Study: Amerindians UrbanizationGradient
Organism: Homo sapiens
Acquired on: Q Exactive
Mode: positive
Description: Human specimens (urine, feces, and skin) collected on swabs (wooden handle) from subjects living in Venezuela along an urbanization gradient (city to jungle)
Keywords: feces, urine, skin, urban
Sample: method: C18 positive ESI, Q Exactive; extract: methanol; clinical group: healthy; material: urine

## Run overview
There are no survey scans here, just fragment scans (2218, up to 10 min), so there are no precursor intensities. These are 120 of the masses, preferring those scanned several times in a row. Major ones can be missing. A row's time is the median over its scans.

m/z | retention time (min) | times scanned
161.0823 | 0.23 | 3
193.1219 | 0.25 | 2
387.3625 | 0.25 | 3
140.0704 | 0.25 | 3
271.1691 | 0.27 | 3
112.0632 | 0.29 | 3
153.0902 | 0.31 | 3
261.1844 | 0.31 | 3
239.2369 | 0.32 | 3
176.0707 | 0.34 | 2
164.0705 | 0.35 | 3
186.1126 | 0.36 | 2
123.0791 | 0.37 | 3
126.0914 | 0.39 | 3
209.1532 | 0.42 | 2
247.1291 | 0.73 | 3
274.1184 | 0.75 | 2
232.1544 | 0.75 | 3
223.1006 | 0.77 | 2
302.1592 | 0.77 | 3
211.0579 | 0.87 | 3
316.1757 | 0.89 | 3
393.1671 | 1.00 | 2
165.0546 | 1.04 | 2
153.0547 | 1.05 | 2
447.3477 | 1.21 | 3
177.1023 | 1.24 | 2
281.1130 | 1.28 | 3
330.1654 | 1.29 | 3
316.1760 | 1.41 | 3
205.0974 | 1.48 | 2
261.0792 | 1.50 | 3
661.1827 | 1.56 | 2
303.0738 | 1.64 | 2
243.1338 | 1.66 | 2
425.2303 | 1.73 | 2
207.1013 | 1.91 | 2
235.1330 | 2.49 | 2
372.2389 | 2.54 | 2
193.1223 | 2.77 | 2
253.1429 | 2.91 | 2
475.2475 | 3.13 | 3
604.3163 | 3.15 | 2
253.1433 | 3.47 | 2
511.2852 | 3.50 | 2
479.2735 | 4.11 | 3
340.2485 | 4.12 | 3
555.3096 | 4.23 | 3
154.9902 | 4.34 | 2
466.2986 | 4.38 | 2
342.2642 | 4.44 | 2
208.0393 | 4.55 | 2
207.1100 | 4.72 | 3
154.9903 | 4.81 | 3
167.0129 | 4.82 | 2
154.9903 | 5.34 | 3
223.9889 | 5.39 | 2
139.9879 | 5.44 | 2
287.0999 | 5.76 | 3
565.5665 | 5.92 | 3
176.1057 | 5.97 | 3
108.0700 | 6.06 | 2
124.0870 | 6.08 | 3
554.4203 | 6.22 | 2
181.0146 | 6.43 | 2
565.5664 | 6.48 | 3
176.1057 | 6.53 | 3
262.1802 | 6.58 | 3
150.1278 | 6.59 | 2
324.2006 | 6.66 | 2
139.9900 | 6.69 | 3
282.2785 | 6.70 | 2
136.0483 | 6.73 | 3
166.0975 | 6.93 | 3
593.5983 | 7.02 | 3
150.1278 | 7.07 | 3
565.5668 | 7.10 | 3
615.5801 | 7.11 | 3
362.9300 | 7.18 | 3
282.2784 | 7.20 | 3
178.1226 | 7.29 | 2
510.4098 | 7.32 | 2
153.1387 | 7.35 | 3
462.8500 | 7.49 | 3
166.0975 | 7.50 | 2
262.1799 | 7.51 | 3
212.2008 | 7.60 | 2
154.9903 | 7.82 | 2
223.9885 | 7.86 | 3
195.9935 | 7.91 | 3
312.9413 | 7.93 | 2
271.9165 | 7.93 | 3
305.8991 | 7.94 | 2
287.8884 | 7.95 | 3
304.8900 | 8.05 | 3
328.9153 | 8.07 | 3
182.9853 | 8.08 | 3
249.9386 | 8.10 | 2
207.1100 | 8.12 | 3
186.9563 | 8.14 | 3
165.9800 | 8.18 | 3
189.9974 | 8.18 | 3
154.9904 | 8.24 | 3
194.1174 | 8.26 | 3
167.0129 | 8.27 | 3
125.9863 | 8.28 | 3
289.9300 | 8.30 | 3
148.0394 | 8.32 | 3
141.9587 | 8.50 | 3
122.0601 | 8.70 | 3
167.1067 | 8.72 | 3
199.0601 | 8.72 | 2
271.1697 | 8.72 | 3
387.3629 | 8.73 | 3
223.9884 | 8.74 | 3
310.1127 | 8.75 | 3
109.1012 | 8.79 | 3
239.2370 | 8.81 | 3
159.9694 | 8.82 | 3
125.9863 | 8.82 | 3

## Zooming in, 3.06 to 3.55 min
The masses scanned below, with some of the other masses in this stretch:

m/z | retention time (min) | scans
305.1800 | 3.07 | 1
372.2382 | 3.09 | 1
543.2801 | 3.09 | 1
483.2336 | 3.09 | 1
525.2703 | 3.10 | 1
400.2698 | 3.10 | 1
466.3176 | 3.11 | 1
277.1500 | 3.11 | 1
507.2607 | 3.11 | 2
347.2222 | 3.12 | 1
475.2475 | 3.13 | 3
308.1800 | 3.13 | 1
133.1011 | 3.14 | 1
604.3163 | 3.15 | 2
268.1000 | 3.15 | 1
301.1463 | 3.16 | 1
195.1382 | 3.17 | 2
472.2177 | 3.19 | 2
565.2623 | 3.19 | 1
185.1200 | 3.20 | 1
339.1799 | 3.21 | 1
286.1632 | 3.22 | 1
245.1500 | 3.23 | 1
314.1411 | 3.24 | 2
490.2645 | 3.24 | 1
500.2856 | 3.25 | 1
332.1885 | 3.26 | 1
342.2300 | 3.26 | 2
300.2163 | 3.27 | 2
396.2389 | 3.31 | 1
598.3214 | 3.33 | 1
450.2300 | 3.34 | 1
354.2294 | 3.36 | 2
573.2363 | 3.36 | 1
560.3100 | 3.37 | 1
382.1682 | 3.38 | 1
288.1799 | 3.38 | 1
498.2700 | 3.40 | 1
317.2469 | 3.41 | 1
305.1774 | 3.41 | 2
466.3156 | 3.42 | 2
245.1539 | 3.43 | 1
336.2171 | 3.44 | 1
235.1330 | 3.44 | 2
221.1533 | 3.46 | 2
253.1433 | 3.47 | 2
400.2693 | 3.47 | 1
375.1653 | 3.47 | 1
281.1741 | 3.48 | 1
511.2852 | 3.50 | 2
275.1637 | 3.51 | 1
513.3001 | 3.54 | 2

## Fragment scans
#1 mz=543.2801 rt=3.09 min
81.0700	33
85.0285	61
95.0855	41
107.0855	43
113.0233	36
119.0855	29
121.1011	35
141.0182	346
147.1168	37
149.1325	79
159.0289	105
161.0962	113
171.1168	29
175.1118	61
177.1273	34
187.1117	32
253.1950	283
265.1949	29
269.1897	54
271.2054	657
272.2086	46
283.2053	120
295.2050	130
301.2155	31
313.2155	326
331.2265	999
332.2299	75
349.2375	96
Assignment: Likely formula C27H42O11 ([M+H]+, ion C27H43O11+). Likely class: Steroids and steroid derivatives.
Fragment ions: 85.0285 C4H5O2+ | 95.0855 C7H11+ | 107.0855 C8H11+ | 141.0182 C6H5O4+ | 149.1325 C11H17+ | 159.0289 C6H7O5+ | 161.0962 C11H13O+ | 175.1118 C12H15O+ | 253.1950 C19H25+ | 269.1897 C19H25O+ | 271.2054 C19H27O+ | 283.2053 C20H27O+ | 295.2050 C21H27O+ | 313.2155 C21H29O2+ | 331.2265 C21H31O3+ | 349.2375 C21H33O4+ (loss of C6H10O7)
Chance of each structure for C27H42O11 [M+H]+: CC12CCC(OC3OC(C(=O)O)C(O)C(O)C3O)CC1CCC1C2C(=O)CC2(C)C1CCC2(O)C(O)CO: 0.23 | Cortolone-3-glucuronide, CC12CC(OC3OC(C(=O)O)C(O)C(O)C3O)CCC1CCC1C2C(=O)CC2(C)C1CCC2(O)C(O)CO: 0.13 | CC12CCC(O)CC1CCC1C2C(O)CC2(C)C1CCC2(O)C(=O)COC1OC(C(=O)O)C(O)C(O)C1O: 0.05 | not listed: 0.59

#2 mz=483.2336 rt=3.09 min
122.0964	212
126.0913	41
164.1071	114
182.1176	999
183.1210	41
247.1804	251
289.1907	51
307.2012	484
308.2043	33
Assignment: Losses from the precursor: C6H8O6 to 307.2012. Small ions: 122.0964 C8H12N+.

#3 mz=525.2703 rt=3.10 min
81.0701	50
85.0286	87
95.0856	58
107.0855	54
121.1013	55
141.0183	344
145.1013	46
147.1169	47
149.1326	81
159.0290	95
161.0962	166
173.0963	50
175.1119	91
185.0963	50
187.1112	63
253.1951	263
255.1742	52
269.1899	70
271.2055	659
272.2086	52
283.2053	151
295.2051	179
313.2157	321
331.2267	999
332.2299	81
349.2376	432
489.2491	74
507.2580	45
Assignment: Elutes with scan 1, and the two masses fit one molecule, C27H42O11, as [M+H]+ there and [M+H-H2O]+ here. The ion is then C27H41O10+.
Fragment ions: 81.0701 C6H9+ | 85.0286 C4H5O2+ | 95.0856 C7H11+ | 107.0855 C8H11+ | 121.1013 C9H13+ | 141.0183 C6H5O4+ | 145.1013 C11H13+ | 147.1169 C11H15+ | 149.1326 C11H17+ | 159.0290 C6H7O5+ | 161.0962 C11H13O+ | 173.0963 C12H13O+ | 175.1119 C12H15O+ | 185.0963 C13H13O+ | 187.1112 C13H15O+ | 253.1951 C19H25+ | 255.1742 C18H23O+ | 269.1899 C19H25O+ | 271.2055 C19H27O+ | 283.2053 C20H27O+ | 295.2051 C21H27O+ | 313.2157 C21H29O2+ | 331.2267 C21H31O3+ (loss of C6H10O7) | 349.2376 C21H33O4+ (loss of C6H8O6) | 489.2491 C27H37O8+ (loss of 2 H2O) | 507.2580 C27H39O9+ (loss of H2O)
Chance of each structure: CC12CC(=O)C3C(CCC4CC(OC5OC(C(=O)O)C(O)C(O)C5O)CCC43C)C1CCC2C(=O)CO as [M+H]+: 0.17 | Cortolone-3-glucuronide, CC12CC(OC3OC(C(=O)O)C(O)C(O)C3O)CCC1CCC1C2C(=O)CC2(C)C1CCC2(O)C(O)CO as [M+H-H2O]+: 0.11 | CC12CC(=O)C3C(CCC4CC(O)CCC43C)C1CCC2C(=O)COC1OC(C(=O)O)C(O)C(O)C1O as [M+H]+: 0.10 | not listed: 0.62

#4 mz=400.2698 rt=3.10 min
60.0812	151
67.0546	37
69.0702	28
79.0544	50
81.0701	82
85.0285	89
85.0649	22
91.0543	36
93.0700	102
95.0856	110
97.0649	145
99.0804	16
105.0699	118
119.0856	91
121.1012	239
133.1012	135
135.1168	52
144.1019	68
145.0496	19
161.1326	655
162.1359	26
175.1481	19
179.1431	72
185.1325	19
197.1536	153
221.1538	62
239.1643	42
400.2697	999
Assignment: A weak lead: CAR 14:2;O2, C21H37NO6, [M+H]+.
Fragment ions: 60.0812 C3H10N+ | 67.0546 C5H7+ | 69.0702 C5H9+ | 79.0544 C6H7+ | 81.0701 C6H9+ | 85.0285 C4H5O2+ | 91.0543 C7H7+ | 93.0700 C7H9+ | 95.0856 C7H11+ | 97.0649 C6H9O+ | 105.0699 C8H9+ | 119.0856 C9H11+ | 121.1012 C9H13+ | 133.1012 C10H13+ | 135.1168 C10H15+ | 144.1019 C7H14NO2+ | 161.1326 C12H17+ | 179.1431 C12H19O+ | 197.1536 C12H21O2+ | 221.1538 C14H21O2+ (loss of C7H17NO4) | 239.1643 C14H23O3+ (loss of C7H15NO3) | 400.2697 C21H38NO6+ (precursor)

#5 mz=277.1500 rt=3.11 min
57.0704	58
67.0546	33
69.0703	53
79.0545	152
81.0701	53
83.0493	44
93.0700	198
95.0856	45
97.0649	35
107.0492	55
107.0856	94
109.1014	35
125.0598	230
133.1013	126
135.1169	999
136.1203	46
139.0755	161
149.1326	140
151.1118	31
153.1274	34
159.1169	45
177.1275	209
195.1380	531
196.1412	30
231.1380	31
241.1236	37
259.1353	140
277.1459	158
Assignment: Small ions: 69.0703 C5H9+, 57.0704 C4H9+.

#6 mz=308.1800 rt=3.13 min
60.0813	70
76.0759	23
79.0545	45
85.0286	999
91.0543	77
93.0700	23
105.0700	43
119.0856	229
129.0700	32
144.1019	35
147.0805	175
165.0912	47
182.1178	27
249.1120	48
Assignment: Small ions: 119.0856 C9H11+, 91.0543 C7H7+, 85.0286 C4H5O2+, 60.0813 C3H10N+.

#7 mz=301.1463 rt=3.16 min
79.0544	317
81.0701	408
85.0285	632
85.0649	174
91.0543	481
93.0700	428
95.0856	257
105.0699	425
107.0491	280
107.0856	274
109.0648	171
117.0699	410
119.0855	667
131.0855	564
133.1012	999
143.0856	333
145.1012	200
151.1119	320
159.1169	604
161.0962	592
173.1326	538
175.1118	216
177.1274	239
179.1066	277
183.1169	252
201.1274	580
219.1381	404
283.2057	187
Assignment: Tentative formulas, best first: C15H25O4S+ 0.79. Under C15H25O4S+: fragment formulas: 219.1381 C14H19O2+, 201.1274 C14H17O+, 183.1169 C14H15+, 179.1066 C11H15O2+, 177.1274 C12H17O+, 175.1118 C12H15O+, 173.1326 C13H17+, 161.0962 C11H13O+, 159.1169 C12H15+, 151.1119 C10H15O+, 145.1012 C11H13+, 143.0856 C11H11+, 133.1012 C10H13+, 131.0855 C10H11+, 119.0855 C9H11+, 117.0699 C9H9+, 109.0648 C7H9O+, 107.0856 C8H11+, 107.0491 C7H7O+, 105.0699 C8H9+, 95.0856 C7H11+, 93.0700 C7H9+, 91.0543 C7H7+, 85.0649 C5H9O+, 85.0285 C4H5O2+, 81.0701 C6H9+, 79.0544 C6H7+.

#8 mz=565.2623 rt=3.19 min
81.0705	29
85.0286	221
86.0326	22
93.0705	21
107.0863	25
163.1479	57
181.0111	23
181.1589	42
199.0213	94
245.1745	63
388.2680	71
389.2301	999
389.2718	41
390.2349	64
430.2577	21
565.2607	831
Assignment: Likely formula C27H42O11 ([M+Na]+, ion C27H42NaO11+). Likely class: Steroids and steroid derivatives.
Fragment ions: 85.0286 C4H5O2+ | 163.1479 C12H19+ | 181.1589 C12H21O+ | 199.0213 C6H8NaO6+ | 245.1745 C13H25O4+ | 389.2301 C21H34NaO5+ (loss of C6H8O6) | 565.2607 C27H42NaO11+ (precursor)
Chance of each structure for C27H42O11 [M+Na]+: Cortolone-3-glucuronide, CC12CC(OC3OC(C(=O)O)C(O)C(O)C3O)CCC1CCC1C2C(=O)CC2(C)C1CCC2(O)C(O)CO: 0.21 | CC12CCC(O)CC1CCC1C2C(O)CC2(C)C1CCC2(O)C(=O)COC1OC(C(=O)O)C(O)C(O)C1O: 0.09 | CC12CCC(OC3OC(C(=O)O)C(O)C(O)C3O)CC1CCC1C2C(=O)CC2(C)C1CCC2(O)C(O)CO: 0.04 | not listed: 0.66

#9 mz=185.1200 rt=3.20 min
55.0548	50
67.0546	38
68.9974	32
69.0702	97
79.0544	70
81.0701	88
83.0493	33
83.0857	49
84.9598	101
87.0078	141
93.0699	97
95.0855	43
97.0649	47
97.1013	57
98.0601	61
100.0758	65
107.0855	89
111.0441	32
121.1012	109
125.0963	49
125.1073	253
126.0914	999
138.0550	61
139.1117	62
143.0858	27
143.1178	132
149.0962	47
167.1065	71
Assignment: Unassigned.

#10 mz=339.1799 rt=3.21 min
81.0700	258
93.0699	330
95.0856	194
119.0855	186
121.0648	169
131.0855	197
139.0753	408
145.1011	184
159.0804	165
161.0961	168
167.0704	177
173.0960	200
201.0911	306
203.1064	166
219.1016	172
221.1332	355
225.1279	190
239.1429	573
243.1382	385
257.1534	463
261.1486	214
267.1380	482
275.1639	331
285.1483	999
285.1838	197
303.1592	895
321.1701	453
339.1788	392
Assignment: The ion is C18H27O6+.
Fragment ions: 81.0700 C6H9+ | 93.0699 C7H9+ | 95.0856 C7H11+ | 119.0855 C9H11+ | 121.0648 C8H9O+ | 131.0855 C10H11+ | 139.0753 C8H11O2+ | 145.1011 C11H13+ (loss of C7H14O6) | 159.0804 C11H11O+ (loss of C7H16O5) | 161.0961 C11H13O+ (loss of C7H14O5) | 167.0704 C9H11O3+ (loss of C9H16O3) | 173.0960 C12H13O+ (loss of C6H14O5) | 203.1064 C13H15O2+ (loss of C5H12O4) | 219.1016 C13H15O3+ (loss of C5H12O3) | 221.1332 C17H17+ | 225.1279 C16H17O+ | 239.1429 C17H19O+ | 243.1382 C16H19O2+ | 257.1534 C17H21O2+ | 261.1486 C16H21O3+ (loss of C2H6O3) | 267.1380 C18H19O2+ | 275.1639 C17H23O3+ (loss of CH2O2 + H2O) | 285.1483 C18H21O3+ (loss of 3 H2O) | 303.1592 C18H23O4+ (loss of 2 H2O) | 321.1701 C18H25O5+ (loss of H2O) | 339.1788 C18H27O6+ (precursor)

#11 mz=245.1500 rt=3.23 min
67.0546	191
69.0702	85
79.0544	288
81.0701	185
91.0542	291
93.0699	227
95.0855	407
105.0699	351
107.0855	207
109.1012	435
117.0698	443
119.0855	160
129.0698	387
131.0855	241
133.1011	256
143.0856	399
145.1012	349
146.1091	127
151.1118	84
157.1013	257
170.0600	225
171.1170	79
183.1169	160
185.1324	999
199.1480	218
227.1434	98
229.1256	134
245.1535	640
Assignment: Small ions: 133.1011 C10H13+, 119.0855 C9H11+, 109.1012 C8H13+, 107.0855 C8H11+, 105.0699 C8H9+, 95.0855 C7H11+, 93.0699 C7H9+, 91.0542 C7H7+, 81.0701 C6H9+, 79.0544 C6H7+, 69.0702 C5H9+, 67.0546 C5H7+. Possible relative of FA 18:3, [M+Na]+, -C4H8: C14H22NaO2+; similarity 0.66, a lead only.

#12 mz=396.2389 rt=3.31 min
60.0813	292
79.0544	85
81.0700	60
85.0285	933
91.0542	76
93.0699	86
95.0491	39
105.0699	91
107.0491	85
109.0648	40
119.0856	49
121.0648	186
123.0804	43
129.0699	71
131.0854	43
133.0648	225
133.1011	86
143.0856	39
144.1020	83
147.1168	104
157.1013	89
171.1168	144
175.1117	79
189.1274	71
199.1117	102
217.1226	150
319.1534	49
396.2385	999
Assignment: CAR 14:4;O2, C21H33NO6, [M+H]+; acylcarnitine by its class-specific fragments.
Fragment ions: 60.0813 C3H10N+ | 79.0544 C6H7+ | 81.0700 C6H9+ | 85.0285 C4H5O2+ | 91.0542 C7H7+ | 93.0699 C7H9+ | 95.0491 C6H7O+ | 105.0699 C8H9+ | 107.0491 C7H7O+ | 109.0648 C7H9O+ | 119.0856 C9H11+ | 121.0648 C8H9O+ | 123.0804 C8H11O+ | 129.0699 C10H9+ | 131.0854 C10H11+ | 133.0648 C9H9O+ | 133.1011 C10H13+ | 143.0856 C11H11+ | 144.1020 C7H14NO2+ | 147.1168 C11H15+ | 157.1013 C12H13+ | 171.1168 C13H15+ | 175.1117 C12H15O+ | 189.1274 C13H17O+ | 199.1117 C14H15O+ | 217.1226 C14H17O2+ (loss of C7H17NO4) | 319.1534 C18H23O5+ | 396.2385 C21H34NO6+ (precursor)

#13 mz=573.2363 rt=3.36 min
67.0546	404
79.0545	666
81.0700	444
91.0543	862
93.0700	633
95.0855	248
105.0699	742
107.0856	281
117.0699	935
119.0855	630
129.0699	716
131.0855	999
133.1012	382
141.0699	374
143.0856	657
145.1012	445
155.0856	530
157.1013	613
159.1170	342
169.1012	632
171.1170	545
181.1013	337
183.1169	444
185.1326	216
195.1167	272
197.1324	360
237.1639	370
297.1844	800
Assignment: Small ions: 171.1170 C13H15+, 169.1012 C13H13+, 159.1170 C12H15+, 157.1013 C12H13+, 155.0856 C12H11+, 145.1012 C11H13+, 143.0856 C11H11+, 141.0699 C11H9+, 133.1012 C10H13+, 131.0855 C10H11+, 129.0699 C10H9+, 119.0855 C9H11+, 117.0699 C9H9+, 107.0856 C8H11+, 105.0699 C8H9+, 95.0855 C7H11+, 93.0700 C7H9+, 91.0543 C7H7+, 81.0700 C6H9+, 79.0545 C6H7+, 67.0546 C5H7+. Tentative formulas, best first: C23H41O16+ 0.40.

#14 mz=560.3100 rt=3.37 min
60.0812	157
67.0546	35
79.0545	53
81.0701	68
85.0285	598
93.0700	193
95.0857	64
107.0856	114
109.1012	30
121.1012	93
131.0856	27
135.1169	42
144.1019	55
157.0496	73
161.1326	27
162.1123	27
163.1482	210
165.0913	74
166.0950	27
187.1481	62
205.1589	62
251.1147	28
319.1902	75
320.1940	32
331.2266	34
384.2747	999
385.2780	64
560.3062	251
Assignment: Likely formula C27H45NO11 ([M+H]+, ion C27H46NO11+).
Fragment ions: 60.0812 C3H10N+ | 79.0545 C6H7+ | 81.0701 C6H9+ | 85.0285 C4H5O2+ | 93.0700 C7H9+ | 95.0857 C7H11+ | 107.0856 C8H11+ | 121.1012 C9H13+ | 135.1169 C10H15+ | 144.1019 C7H14NO2+ | 157.0496 C7H9O4+ | 163.1482 C12H19+ | 165.0913 C10H13O2+ | 187.1481 C14H19+ | 205.1589 C14H21O+ | 319.1902 C19H27O4+ | 384.2747 C21H38NO5+ (loss of C6H8O6) | 560.3062 C27H46NO11+ (precursor)

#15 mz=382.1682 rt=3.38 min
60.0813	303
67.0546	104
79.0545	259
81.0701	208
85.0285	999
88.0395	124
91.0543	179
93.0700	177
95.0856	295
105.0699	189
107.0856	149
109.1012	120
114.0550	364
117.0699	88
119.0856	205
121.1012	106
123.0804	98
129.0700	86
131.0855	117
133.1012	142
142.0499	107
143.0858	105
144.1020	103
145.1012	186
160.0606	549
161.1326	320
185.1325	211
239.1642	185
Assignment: Ion formula probably C19H28NO5S+.
Fragment ions: 60.0813 C3H10N+ | 67.0546 C5H7+ | 79.0545 C6H7+ | 81.0701 C6H9+ | 85.0285 C4H5O2+ | 88.0395 C3H6NO2+ | 91.0543 C7H7+ | 93.0700 C7H9+ | 95.0856 C7H11+ | 105.0699 C8H9+ | 107.0856 C8H11+ | 109.1012 C8H13+ | 114.0550 C5H8NO2+ | 117.0699 C9H9+ | 119.0856 C9H11+ | 121.1012 C9H13+ | 123.0804 C8H11O+ | 129.0700 C10H9+ | 131.0855 C10H11+ | 133.1012 C10H13+ | 142.0499 C6H8NO3+ | 143.0858 C11H11+ | 144.1020 C7H14NO2+ | 145.1012 C11H13+ | 160.0606 C6H10NO4+ | 161.1326 C12H17+ | 185.1325 C14H17+ (loss of C5H11NO5S) | 239.1642 C14H23O3+ (loss of C5H5NO2S)

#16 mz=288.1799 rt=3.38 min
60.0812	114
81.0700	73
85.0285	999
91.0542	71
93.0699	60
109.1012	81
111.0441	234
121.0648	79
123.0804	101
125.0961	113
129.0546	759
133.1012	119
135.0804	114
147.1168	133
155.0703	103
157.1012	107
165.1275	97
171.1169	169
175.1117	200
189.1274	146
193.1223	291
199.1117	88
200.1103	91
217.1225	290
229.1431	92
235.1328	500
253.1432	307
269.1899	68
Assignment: acylcarnitine; CAR 7:1;O; C14H25NO5; [M+H]+.
Fragment ions: 60.0812 C3H10N+ | 81.0700 C6H9+ | 85.0285 C4H5O2+ | 91.0542 C7H7+ | 93.0699 C7H9+ (loss of C7H17NO5) | 109.1012 C8H13+ (loss of C6H13NO5) | 111.0441 C6H7O2+ (loss of C8H19NO3) | 121.0648 C8H9O+ | 123.0804 C8H11O+ (loss of C6H15NO4) | 125.0961 C8H13O+ (loss of C6H13NO4) | 129.0546 C6H9O3+ (loss of C8H17NO2) | 133.1012 C10H13+ | 135.0804 C9H11O+ | 147.1168 C11H15+ | 155.0703 C8H11O3+ (loss of C6H15NO2) | 157.1012 C12H13+ | 165.1275 C11H17O+ (loss of C3H9NO4) | 171.1169 C13H15+ | 175.1117 C12H15O+ | 189.1274 C13H17O+ | 193.1223 C12H17O2+ | 199.1117 C14H15O+ | 217.1225 C14H17O2+ | 229.1431 C12H21O4+ (loss of C2H5NO) | 235.1328 C14H19O3+ (loss of 2 H2O + NH3) | 253.1432 C14H21O4+ (loss of H2O + NH3)

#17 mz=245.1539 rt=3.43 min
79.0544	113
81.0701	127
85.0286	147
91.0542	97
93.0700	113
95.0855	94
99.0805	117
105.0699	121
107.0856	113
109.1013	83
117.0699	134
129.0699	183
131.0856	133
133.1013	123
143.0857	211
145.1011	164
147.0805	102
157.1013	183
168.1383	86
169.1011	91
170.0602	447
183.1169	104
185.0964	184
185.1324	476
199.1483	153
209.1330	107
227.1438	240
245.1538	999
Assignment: The ion is C16H21O2+.
Fragment ions: 79.0544 C6H7+ (loss of C10H14O2) | 81.0701 C6H9+ (loss of C10H12O2) | 85.0286 C4H5O2+ (loss of C12H16) | 91.0542 C7H7+ (loss of C9H14O2) | 93.0700 C7H9+ (loss of C9H12O2) | 95.0855 C7H11+ (loss of C9H10O2) | 99.0805 C6H11O+ (loss of C10H10O) | 105.0699 C8H9+ (loss of C8H12O2) | 107.0856 C8H11+ (loss of C8H10O2) | 109.1013 C8H13+ (loss of C8H8O2) | 117.0699 C9H9+ (loss of C7H12O2) | 129.0699 C10H9+ (loss of C6H12O2) | 131.0856 C10H11+ (loss of C6H10O2) | 133.1013 C10H13+ (loss of C6H8O2) | 143.0857 C11H11+ (loss of C5H10O2) | 145.1011 C11H13+ (loss of C5H8O2) | 147.0805 C10H11O+ (loss of C6H10O) | 157.1013 C12H13+ (loss of C4H8O2) | 169.1011 C13H13+ (loss of C3H8O2) | 183.1169 C14H15+ (loss of C2H6O2) | 185.0964 C13H13O+ (loss of C3H8O) | 185.1324 C14H17+ (loss of C2H4O2) | 199.1483 C15H19+ (loss of CH2O2) | 209.1330 C16H17+ (loss of 2 H2O) | 227.1438 C16H19O+ (loss of H2O) | 245.1538 C16H21O2+ (precursor)

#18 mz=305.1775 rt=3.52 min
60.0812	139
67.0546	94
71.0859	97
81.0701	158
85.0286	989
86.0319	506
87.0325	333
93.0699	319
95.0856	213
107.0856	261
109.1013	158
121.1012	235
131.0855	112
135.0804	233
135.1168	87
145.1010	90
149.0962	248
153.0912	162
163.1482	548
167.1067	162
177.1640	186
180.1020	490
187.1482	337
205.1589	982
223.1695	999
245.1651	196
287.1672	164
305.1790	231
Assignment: Losses from the precursor: H2O to 287.1672. Small ions: 163.1482 C12H19+, 145.1010 C11H13+, 135.1168 C10H15+, 131.0855 C10H11+, 121.1012 C9H13+, 109.1013 C8H13+, 107.0856 C8H11+, 95.0856 C7H11+, 93.0699 C7H9+, 85.0286 C4H5O2+, 81.0701 C6H9+, 71.0859 C5H11+, 67.0546 C5H7+, 60.0812 C3H10N+.

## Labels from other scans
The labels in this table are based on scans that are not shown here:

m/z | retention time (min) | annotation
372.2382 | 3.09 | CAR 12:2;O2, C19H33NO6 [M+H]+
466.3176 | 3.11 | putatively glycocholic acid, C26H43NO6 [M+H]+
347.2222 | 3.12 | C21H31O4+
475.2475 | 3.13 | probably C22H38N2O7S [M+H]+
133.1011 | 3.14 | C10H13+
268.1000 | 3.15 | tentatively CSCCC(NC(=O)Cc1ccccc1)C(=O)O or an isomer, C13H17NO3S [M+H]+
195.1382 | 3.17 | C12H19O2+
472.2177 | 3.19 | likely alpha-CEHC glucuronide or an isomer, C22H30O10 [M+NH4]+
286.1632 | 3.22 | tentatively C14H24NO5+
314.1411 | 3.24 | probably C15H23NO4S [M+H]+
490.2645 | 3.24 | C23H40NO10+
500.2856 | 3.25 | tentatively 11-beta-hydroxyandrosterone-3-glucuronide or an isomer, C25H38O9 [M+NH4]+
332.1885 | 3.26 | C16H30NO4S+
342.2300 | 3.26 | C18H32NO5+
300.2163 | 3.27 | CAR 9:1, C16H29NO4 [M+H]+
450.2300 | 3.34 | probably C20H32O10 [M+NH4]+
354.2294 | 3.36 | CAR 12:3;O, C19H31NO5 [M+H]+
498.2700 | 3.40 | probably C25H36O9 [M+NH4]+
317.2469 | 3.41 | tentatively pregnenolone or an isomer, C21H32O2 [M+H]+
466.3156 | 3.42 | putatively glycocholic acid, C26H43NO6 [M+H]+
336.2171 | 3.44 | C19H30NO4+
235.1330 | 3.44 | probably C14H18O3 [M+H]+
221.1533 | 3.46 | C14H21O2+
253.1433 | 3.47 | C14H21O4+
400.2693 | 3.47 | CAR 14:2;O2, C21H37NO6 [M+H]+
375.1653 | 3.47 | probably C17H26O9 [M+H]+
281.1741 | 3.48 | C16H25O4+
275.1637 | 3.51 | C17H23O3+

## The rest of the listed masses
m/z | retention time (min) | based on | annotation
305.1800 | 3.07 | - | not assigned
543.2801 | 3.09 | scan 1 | probably C27H42O11 [M+H]+
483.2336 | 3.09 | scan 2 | not assigned
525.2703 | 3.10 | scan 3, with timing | probably [M+H-H2O]+ of the molecule that gives 543.2801 (C27H42O11)
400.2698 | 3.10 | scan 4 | tentatively CAR 14:2;O2, C21H37NO6 [M+H]+
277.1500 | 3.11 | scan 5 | not assigned
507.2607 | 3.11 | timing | probably [M+H-2H2O]+ of the molecule that gives 543.2801 (C27H42O11)
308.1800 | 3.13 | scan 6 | not assigned
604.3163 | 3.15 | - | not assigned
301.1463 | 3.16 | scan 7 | not assigned
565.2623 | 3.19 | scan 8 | probably C27H42O11 [M+Na]+
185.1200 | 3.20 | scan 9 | not assigned
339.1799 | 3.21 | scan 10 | C18H27O6+
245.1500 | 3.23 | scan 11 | not assigned
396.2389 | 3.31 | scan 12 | CAR 14:4;O2, C21H33NO6 [M+H]+
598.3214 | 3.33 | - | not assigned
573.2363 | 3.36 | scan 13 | not assigned
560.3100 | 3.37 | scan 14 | probably C27H45NO11 [M+H]+
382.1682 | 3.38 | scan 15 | tentatively C19H28NO5S+
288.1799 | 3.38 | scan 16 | CAR 7:1;O, C14H25NO5 [M+H]+
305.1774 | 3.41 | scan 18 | not assigned
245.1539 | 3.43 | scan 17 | C16H21O2+
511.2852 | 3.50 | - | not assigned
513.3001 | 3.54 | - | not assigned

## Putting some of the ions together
- At 3.09 min, 3 masses probably come from one molecule, C27H42O11: 543.2801 [M+H]+, 525.2703 [M+H-H2O]+ and 507.2607 [M+H-2H2O]+.